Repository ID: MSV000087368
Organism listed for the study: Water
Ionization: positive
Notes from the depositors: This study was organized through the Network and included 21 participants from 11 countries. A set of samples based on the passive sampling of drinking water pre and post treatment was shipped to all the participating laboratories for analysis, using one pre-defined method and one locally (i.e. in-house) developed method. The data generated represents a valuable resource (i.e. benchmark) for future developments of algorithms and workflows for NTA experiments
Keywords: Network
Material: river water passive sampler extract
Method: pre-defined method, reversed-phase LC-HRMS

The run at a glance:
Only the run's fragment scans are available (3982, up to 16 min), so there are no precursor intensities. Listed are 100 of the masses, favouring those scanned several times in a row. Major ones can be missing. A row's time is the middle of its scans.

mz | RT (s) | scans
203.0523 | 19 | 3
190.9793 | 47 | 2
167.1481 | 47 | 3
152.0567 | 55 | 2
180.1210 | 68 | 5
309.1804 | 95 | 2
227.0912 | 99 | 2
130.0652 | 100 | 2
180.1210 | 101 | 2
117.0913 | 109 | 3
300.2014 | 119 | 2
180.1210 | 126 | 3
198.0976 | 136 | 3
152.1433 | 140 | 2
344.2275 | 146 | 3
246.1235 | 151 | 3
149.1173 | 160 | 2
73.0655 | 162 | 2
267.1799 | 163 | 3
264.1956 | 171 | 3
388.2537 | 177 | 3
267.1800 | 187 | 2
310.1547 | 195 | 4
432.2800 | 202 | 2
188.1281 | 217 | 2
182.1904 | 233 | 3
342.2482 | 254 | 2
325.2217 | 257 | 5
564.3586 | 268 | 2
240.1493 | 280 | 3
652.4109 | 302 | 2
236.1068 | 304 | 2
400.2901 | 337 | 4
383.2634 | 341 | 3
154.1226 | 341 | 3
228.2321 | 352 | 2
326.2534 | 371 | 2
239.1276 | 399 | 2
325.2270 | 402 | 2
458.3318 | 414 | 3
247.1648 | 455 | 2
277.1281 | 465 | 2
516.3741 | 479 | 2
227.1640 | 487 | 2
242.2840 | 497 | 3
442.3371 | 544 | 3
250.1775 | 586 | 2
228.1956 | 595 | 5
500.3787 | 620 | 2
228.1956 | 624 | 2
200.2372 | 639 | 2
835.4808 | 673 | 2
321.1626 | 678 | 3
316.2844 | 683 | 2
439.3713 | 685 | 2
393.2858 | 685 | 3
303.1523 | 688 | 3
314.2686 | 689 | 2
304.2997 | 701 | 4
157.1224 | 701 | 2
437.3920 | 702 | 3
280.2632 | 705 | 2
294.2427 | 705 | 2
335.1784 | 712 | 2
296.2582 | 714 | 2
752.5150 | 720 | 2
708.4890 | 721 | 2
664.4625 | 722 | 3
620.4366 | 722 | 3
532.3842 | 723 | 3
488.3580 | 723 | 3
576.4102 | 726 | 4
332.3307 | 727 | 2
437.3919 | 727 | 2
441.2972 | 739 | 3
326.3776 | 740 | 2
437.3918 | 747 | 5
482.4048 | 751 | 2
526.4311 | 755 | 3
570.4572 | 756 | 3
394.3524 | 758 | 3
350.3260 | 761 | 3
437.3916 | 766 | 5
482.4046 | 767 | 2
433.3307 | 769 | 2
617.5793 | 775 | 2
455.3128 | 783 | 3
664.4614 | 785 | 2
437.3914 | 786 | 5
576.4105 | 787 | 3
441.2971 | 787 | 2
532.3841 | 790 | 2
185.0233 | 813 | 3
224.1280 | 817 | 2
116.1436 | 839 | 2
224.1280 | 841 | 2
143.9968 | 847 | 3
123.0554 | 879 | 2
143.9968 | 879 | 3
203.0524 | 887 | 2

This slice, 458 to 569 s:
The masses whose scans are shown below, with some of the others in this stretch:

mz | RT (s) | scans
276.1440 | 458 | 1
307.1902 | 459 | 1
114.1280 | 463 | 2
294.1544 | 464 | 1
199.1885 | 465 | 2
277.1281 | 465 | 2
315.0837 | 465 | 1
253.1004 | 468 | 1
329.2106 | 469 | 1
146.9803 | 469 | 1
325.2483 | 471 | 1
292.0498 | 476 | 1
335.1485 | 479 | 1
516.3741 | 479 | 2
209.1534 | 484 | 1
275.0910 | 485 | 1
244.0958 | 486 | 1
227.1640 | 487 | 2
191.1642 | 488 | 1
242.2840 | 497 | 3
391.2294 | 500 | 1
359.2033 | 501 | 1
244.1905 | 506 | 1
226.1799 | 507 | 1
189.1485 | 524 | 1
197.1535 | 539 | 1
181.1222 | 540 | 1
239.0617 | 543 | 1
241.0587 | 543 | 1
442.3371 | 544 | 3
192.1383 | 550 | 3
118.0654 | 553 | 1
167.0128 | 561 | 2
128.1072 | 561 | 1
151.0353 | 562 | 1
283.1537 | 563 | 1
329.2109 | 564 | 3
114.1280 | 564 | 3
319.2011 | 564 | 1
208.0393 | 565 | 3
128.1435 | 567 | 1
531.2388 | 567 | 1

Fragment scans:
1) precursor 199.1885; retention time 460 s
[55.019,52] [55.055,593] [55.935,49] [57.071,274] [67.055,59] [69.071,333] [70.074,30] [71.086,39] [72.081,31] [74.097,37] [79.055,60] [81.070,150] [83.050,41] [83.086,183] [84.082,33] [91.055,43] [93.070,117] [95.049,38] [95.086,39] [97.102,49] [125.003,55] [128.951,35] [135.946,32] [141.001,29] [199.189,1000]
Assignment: The ion is C12H24NO+. What was isolated is the M+1 isotope of that ion. Estimated probability 0.97.

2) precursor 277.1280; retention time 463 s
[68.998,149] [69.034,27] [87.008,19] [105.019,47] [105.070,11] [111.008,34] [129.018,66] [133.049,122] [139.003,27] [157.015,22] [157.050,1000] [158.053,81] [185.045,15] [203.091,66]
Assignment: Triethyl citrate, C12H20O7, [M+H]+, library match (level 2). SMILES CCOC(=O)CC(O)(CC(=O)OCC)C(=O)OCC. Belongs to Organic acids and derivatives > Carboxylic acids and derivatives.
Peak assignments: 203.091 = C9H15O5+ (loss of C3H6O2); 157.050 = C7H9O4+; 133.049 = C5H9O4+; 129.018 = C5H5O4+; 111.008 = C5H3O3+; 105.019 = C3H5O4+; 87.008 = C3H3O3+; 68.998 = C3HO2+

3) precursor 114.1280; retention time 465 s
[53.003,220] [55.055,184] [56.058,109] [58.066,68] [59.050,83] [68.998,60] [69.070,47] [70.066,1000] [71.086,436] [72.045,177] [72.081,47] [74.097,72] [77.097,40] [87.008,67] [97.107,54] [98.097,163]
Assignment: Tentative composition C7H16N+. Estimated probability 0.67.
Peak assignments: 98.097 = C6H12N+ (loss of CH4); 74.097 = C4H12N+ (loss of C3H4); 72.081 = C4H10N+ (loss of C3H6); 71.086 = C5H11+ (loss of C2H5N); 70.066 = C4H8N+ (loss of C3H8); 69.070 = C5H9+ (loss of C2H7N); 58.066 = C3H8N+ (loss of C4H8); 55.055 = C4H7+ (loss of C3H9N)

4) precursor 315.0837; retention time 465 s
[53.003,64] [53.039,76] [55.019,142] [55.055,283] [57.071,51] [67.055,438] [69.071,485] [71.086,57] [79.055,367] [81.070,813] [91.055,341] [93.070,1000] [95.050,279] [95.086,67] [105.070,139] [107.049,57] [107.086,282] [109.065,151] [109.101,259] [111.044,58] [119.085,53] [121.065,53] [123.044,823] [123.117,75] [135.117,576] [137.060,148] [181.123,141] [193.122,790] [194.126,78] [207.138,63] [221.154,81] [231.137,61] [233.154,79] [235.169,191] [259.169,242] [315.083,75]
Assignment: Elutes with scan 2, and the two masses fit one molecule, C12H20O7, as [M+H]+ there and [M+K]+ here. [M+K]+ of C12H20O7; best candidate, uncertain: Triethyl citrate, CCOC(=O)CC(O)(CC(=O)OCC)C(=O)OCC. Another ion of the same compound would help confirm this. Estimated probability 0.54.
Peak assignments: 315.083 = C12H20KO7+ (precursor); 181.123 = C11H17O2+; 137.060 = C8H9O2+; 135.117 = C10H15+; 123.117 = C9H15+; 123.044 = C7H7O2+; 121.065 = C8H9O+; 119.085 = C9H11+; 111.044 = C6H7O2+; 109.101 = C8H13+; 109.065 = C7H9O+; 107.086 = C8H11+; 107.049 = C7H7O+; 105.070 = C8H9+; 95.086 = C7H11+; 95.050 = C6H7O+; 93.070 = C7H9+; 91.055 = C7H7+; 81.070 = C6H9+; 79.055 = C6H7+; 71.086 = C5H11+; 69.071 = C5H9+; 67.055 = C5H7+; 57.071 = C4H9+; 55.055 = C4H7+; 55.019 = C3H3O+; 53.039 = C4H5+; 53.003 = C3HO+

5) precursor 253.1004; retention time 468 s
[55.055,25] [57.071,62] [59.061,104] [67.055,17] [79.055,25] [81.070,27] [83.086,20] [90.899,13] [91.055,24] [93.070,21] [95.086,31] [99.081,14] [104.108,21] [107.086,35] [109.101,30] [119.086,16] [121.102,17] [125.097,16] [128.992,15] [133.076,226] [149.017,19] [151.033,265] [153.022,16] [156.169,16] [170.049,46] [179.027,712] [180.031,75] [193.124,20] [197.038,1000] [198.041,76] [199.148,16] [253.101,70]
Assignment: Likely formula C12H16N2O2S ([M+H]+, ion C12H17N2O2S+). Estimated probability 0.89.
Peak assignments: 253.101 = C12H17N2O2S+ (precursor); 197.038 = C8H9N2O2S+ (loss of C4H8); 179.027 = C8H7N2OS+ (loss of C4H10O); 151.033 = C7H7N2S+; 133.076 = C8H9N2+; 59.061 = C2H7N2+; 57.071 = C4H9+

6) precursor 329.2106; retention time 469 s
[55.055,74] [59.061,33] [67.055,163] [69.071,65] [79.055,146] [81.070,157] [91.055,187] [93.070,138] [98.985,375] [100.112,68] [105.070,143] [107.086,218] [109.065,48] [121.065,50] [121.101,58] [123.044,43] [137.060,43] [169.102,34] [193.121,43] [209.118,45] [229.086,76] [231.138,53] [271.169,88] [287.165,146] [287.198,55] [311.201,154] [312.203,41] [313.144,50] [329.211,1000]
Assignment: Likely formula C21H28O3 ([M+H]+, ion C21H29O3+). Estimated probability 0.73. Class: Benzopyrans.
Possible structures for C21H28O3 [M+H]+ (probability): CCCCCc1cc(O)c2c(c1)OC(C)(C)C1=C2CC(C)CC1=O: 0.11; CCCCCc1cc(O)c2c(c1)OC(C)(C)C1=C2C(=O)C(C)CC1: 0.05; none of these: 0.84
Peak assignments: 329.211 = C21H29O3+ (precursor); 311.201 = C21H27O2+ (loss of H2O); 287.165 = C18H23O3+ (loss of C3H6); 231.138 = C15H19O2+ (loss of C6H10O); 229.086 = C14H13O3+; 209.118 = C12H17O3+; 169.102 = C13H13+; 137.060 = C8H9O2+; 123.044 = C7H7O2+; 121.101 = C9H13+; 121.065 = C8H9O+; 109.065 = C7H9O+; 107.086 = C8H11+; 105.070 = C8H9+; 93.070 = C7H9+; 91.055 = C7H7+; 81.070 = C6H9+; 79.055 = C6H7+; 69.071 = C5H9+; 67.055 = C5H7+; 55.055 = C4H7+

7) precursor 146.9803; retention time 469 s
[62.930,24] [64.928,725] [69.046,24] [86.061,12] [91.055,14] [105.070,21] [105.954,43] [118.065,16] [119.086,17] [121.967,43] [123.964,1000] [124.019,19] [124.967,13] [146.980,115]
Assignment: Likely inorganic or metal-containing ion. Estimated probability 0.80.

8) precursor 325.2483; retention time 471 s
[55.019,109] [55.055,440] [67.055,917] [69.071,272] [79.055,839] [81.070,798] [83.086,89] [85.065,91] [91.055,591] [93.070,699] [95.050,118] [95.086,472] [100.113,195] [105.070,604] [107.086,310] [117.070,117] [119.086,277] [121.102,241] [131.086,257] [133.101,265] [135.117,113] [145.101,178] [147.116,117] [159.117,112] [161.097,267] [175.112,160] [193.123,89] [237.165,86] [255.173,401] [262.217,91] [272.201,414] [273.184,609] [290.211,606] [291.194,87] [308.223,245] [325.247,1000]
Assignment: Tentative composition C18H33N2O3+. Estimated probability 0.59.
Peak assignments: 325.247 = C18H33N2O3+ (precursor); 308.223 = C18H30NO3+ (loss of NH3); 272.201 = C18H26NO+ (loss of 2 H2O + NH3); 262.217 = C17H28NO+ (loss of CH5NO2); 193.123 = C12H17O2+; 175.112 = C12H15O+; 161.097 = C11H13O+; 159.117 = C12H15+; 147.116 = C11H15+; 145.101 = C11H13+; 135.117 = C10H15+; 133.101 = C10H13+; 131.086 = C10H11+; 121.102 = C9H13+; 119.086 = C9H11+; 117.070 = C9H9+; 107.086 = C8H11+; 105.070 = C8H9+; 100.113 = C6H14N+; 95.086 = C7H11+; 95.050 = C6H7O+; 93.070 = C7H9+; 91.055 = C7H7+; 85.065 = C5H9O+; 83.086 = C6H11+; 81.070 = C6H9+; 79.055 = C6H7+; 69.071 = C5H9+; 67.055 = C5H7+; 55.055 = C4H7+; 55.019 = C3H3O+

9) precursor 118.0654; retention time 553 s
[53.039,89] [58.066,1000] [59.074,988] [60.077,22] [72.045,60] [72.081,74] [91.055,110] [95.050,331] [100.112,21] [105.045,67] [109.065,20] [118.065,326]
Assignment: The ion is C8H8N+.

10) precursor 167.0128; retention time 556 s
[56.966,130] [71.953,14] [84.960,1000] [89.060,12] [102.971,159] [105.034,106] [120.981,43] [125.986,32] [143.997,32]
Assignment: Likely inorganic or metal-containing ion. Estimated probability 0.80.

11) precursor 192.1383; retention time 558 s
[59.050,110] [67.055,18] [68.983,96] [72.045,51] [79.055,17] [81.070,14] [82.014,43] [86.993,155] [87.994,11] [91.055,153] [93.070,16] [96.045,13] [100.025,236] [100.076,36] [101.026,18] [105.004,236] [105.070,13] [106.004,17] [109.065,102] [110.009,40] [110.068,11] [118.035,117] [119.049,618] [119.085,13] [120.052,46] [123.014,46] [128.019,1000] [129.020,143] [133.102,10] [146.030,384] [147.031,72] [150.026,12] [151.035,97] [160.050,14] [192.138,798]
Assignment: The ion is C12H18NO+. Much of the strong signal is not assigned to this ion.

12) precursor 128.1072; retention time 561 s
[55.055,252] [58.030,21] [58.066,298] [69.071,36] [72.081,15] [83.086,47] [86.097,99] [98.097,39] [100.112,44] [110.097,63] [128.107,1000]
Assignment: Likely formula C7H13NO ([M+H]+, ion C7H14NO+). Estimated probability 0.88.
Possible structures for C7H13NO [M+H]+ (probability): azepane-1-carbaldehyde, O=CN1CCCCCC1: 0.07; azocan-2-one, O=C1CCCCCCN1: 0.03; none of these: 0.90
Peak assignments: 128.107 = C7H14NO+ (precursor); 110.097 = C7H12N+ (loss of H2O); 100.112 = C6H14N+ (loss of CO); 98.097 = C6H12N+ (loss of CH2O); 86.097 = C5H12N+ (loss of C2H2O); 83.086 = C6H11+ (loss of CH3NO); 72.081 = C4H10N+ (loss of C3H4O); 69.071 = C5H9+ (loss of C2H5NO); 58.066 = C3H8N+ (loss of C4H6O); 58.030 = C2H4NO+ (loss of C5H10); 55.055 = C4H7+ (loss of C3H7NO)

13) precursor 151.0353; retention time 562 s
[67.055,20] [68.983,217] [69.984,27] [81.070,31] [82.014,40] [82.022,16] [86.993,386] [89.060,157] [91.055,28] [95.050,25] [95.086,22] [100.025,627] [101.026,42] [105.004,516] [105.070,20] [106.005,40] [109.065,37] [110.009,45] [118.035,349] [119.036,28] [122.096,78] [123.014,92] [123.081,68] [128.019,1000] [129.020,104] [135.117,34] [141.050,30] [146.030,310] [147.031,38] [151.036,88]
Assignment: Likely magnesium adduct ion: MgC5H7N2O2+. Estimated probability 0.79.

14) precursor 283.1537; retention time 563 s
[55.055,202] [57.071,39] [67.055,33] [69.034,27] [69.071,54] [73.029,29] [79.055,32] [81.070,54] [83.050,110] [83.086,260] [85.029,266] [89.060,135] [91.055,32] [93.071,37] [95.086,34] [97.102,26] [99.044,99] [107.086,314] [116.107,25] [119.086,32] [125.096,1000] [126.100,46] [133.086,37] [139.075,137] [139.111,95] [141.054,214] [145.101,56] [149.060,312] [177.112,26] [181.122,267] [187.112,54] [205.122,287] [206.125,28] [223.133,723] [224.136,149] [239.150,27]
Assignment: Likely formula C15H22O5 ([M+H]+, ion C15H23O5+). Estimated probability 0.87.
Peak assignments: 223.133 = C13H19O3+ (loss of C2H4O2); 205.122 = C13H17O2+ (loss of C2H6O3); 187.112 = C13H15O+; 181.122 = C11H17O2+; 149.060 = C9H9O2+; 145.101 = C11H13+; 141.054 = C7H9O3+; 139.111 = C9H15O+; 139.075 = C8H11O2+; 125.096 = C8H13O+; 107.086 = C8H11+; 99.044 = C5H7O2+; 89.060 = C4H9O2+; 85.029 = C4H5O2+; 83.086 = C6H11+; 83.050 = C5H7O+; 81.070 = C6H9+; 69.071 = C5H9+; 55.055 = C4H7+

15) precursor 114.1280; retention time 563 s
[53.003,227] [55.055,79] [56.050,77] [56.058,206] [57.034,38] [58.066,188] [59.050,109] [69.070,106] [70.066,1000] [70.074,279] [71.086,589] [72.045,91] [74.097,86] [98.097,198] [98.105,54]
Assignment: Tentative composition C7H16N+. Estimated probability 0.67.
Peak assignments: 98.097 = C6H12N+ (loss of CH4); 74.097 = C4H12N+ (loss of C3H4); 71.086 = C5H11+ (loss of C2H5N); 70.066 = C4H8N+ (loss of C3H8); 69.070 = C5H9+ (loss of C2H7N); 58.066 = C3H8N+ (loss of C4H8); 56.050 = C3H6N+ (loss of C4H10); 55.055 = C4H7+ (loss of C3H9N)

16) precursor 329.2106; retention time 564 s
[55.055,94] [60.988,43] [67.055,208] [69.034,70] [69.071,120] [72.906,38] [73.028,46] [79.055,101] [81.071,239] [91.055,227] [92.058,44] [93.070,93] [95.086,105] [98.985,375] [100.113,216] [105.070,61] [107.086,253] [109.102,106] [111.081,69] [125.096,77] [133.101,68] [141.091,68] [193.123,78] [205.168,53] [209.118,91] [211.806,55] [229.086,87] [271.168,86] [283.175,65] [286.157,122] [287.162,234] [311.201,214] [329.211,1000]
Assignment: Likely formula C21H28O3 ([M+H]+, ion C21H29O3+). Estimated probability 0.73. Class: Benzopyrans.
Possible structures for C21H28O3 [M+H]+ (probability): CCCCCc1cc(O)c2c(c1)OC(C)(C)C1=C2CC(C)CC1=O: 0.11; CCCCCc1cc(O)c2c(c1)OC(C)(C)C1=C2C(=O)C(C)CC1: 0.05; none of these: 0.84
Peak assignments: 329.211 = C21H29O3+ (precursor); 311.201 = C21H27O2+ (loss of H2O); 286.157 = C18H22O3+•; 229.086 = C14H13O3+; 209.118 = C12H17O3+; 193.123 = C12H17O2+; 141.091 = C8H13O2+; 133.101 = C10H13+; 125.096 = C8H13O+; 111.081 = C7H11O+; 109.102 = C8H13+; 107.086 = C8H11+; 105.070 = C8H9+; 95.086 = C7H11+; 93.070 = C7H9+; 91.055 = C7H7+; 81.071 = C6H9+; 79.055 = C6H7+; 73.028 = C3H5O2+; 69.071 = C5H9+; 69.034 = C4H5O+; 67.055 = C5H7+; 55.055 = C4H7+

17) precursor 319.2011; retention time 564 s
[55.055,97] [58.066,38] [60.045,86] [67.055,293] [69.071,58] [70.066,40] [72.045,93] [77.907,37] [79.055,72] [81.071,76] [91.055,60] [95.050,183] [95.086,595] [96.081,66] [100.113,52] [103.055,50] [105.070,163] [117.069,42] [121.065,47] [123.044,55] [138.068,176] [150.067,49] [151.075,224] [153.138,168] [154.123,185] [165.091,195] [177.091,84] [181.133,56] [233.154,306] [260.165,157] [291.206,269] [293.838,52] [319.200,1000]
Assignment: Small ions: 154.123 C9H16NO+, 123.044 C7H7O2+, 121.065 C8H9O+, 105.070 C8H9+, 103.055 C8H7+, 100.113 C6H14N+, 96.081 C6H10N+, 95.086 C7H11+, 95.050 C6H7O+, 91.055 C7H7+, 81.071 C6H9+, 79.055 C6H7+, 70.066 C4H8N+.

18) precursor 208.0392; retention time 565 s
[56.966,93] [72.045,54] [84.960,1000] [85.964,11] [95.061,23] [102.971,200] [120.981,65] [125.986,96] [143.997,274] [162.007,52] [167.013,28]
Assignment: Likely inorganic or metal-containing ion. Estimated probability 0.80.

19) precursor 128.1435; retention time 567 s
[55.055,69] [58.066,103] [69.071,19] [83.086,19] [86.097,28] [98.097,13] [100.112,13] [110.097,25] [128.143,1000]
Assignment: Likely formula C8H17N ([M+H]+, ion C8H18N+). Estimated probability 0.85.
Possible structures for C8H17N [M+H]+ (probability): N-ethylhex-2-en-1-amine, CCCC=CCNCC: 0.21; N-Ethyl-hexahydro-1H-azepine, CCN1CCCCCC1: 0.05; N-Ethylcyclohexylamine, CCNC1CCCCC1: 0.03; none of these: 0.71
Peak assignments: 128.143 = C8H18N+ (precursor); 100.112 = C6H14N+ (loss of C2H4); 98.097 = C6H12N+ (loss of C2H6); 86.097 = C5H12N+ (loss of C3H6); 83.086 = C6H11+ (loss of C2H7N); 69.071 = C5H9+ (loss of C3H9N); 58.066 = C3H8N+ (loss of C5H10); 55.055 = C4H7+ (loss of C4H11N)

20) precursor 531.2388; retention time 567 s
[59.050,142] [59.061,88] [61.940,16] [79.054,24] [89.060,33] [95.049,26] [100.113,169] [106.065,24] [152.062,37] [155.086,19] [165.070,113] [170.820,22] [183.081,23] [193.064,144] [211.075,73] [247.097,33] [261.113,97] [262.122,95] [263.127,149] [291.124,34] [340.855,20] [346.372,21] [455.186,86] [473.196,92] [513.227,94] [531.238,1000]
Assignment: Likely formula C33H30N4O3 ([M+H]+, ion C33H31N4O3+). Estimated probability 0.77. Class: Benzimidazoles.
Peak assignments: 531.238 = C33H31N4O3+ (precursor); 455.186 = C30H23N4O+ (loss of C3H8O2); 291.124 = C17H15N4O+; 263.127 = C13H17N3O3+•; 262.122 = C16H14N4+•; 261.113 = C16H13N4+; 211.075 = C12H9N3O+•; 193.064 = C14H9O+; 183.081 = C13H11O+; 165.070 = C13H9+; 155.086 = C12H11+; 152.062 = C12H8+•; 106.065 = C7H8N+; 100.113 = C6H14N+; 95.049 = C6H7O+; 79.054 = C6H7+; 59.061 = C2H7N2+; 59.050 = C3H7O+

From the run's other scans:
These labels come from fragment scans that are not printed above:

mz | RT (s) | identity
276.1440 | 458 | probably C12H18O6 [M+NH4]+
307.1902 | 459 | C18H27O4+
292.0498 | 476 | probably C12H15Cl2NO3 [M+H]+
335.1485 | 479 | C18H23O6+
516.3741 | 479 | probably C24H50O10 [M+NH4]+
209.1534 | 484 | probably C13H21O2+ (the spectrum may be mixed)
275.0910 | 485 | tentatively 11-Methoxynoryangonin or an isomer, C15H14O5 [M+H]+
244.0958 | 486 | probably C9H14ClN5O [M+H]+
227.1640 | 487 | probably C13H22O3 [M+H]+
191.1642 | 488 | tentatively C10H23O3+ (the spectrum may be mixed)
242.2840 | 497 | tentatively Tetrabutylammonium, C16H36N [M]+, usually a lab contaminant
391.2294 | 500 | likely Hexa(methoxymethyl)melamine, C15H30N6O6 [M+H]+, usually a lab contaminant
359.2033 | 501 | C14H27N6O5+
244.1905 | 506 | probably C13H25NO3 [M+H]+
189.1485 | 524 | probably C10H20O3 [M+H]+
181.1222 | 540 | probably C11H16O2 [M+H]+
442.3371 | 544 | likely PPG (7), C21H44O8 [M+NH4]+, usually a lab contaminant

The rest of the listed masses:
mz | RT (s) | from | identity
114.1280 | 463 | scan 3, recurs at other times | tentatively C7H16N+ (perhaps background, or a peak's tail)
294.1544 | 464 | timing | probably [M+NH4]+ of the molecule that gives 277.1281 (putatively Triethyl citrate), usually a lab contaminant
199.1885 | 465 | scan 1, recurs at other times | perhaps an isotope peak of C12H24NO+ (perhaps background, or a peak's tail)
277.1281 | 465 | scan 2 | putatively Triethyl citrate, C12H20O7 [M+H]+, usually a lab contaminant
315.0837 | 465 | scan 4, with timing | probably [M+K]+ of the molecule that gives 277.1281 (putatively Triethyl citrate), usually a lab contaminant
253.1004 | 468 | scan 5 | probably C12H16N2O2S [M+H]+
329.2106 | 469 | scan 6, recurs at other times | probably C21H28O3 [M+H]+ (perhaps background, or a peak's tail)
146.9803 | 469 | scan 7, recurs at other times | probably an inorganic or metal-containing ion (perhaps background, or a peak's tail)
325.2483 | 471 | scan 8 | tentatively C18H33N2O3+
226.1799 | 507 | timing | probably [M+H-H2O]+ of the molecule that gives 244.1905 (C13H25NO3)
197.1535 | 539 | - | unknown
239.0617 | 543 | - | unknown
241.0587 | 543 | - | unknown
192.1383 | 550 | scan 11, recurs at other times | probably C12H18NO+ (the spectrum may be mixed) (perhaps background, or a peak's tail)
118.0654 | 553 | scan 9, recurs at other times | probably C8H8N+ (perhaps background, or a peak's tail)
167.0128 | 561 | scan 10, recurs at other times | probably an inorganic or metal-containing ion (perhaps background, or a peak's tail)
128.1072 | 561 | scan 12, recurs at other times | probably C7H13NO [M+H]+ (perhaps background, or a peak's tail)
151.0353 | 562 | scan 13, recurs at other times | probably a magnesium adduct ion (perhaps background, or a peak's tail)
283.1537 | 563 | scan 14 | probably C15H22O5 [M+H]+
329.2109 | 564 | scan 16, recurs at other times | probably C21H28O3 [M+H]+ (perhaps background, or a peak's tail)
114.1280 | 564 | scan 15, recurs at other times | tentatively C7H16N+ (perhaps background, or a peak's tail)
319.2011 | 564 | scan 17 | unknown
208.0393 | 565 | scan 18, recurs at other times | probably an inorganic or metal-containing ion (perhaps background, or a peak's tail)
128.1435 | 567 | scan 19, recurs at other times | probably C8H17N [M+H]+ (perhaps background, or a peak's tail)
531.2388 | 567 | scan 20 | probably C33H30N4O3 [M+H]+

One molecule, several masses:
- At 465 s, 3 masses probably come from one molecule, putatively Triethyl citrate (C12H20O7), usually a lab contaminant: 277.1281 [M+H]+, 294.1544 [M+NH4]+ and 315.0837 [M+K]+.
- At 506 s, 2 masses probably come from one molecule, C13H25NO3: 244.1905 [M+H]+ and 226.1799 [M+H-H2O]+.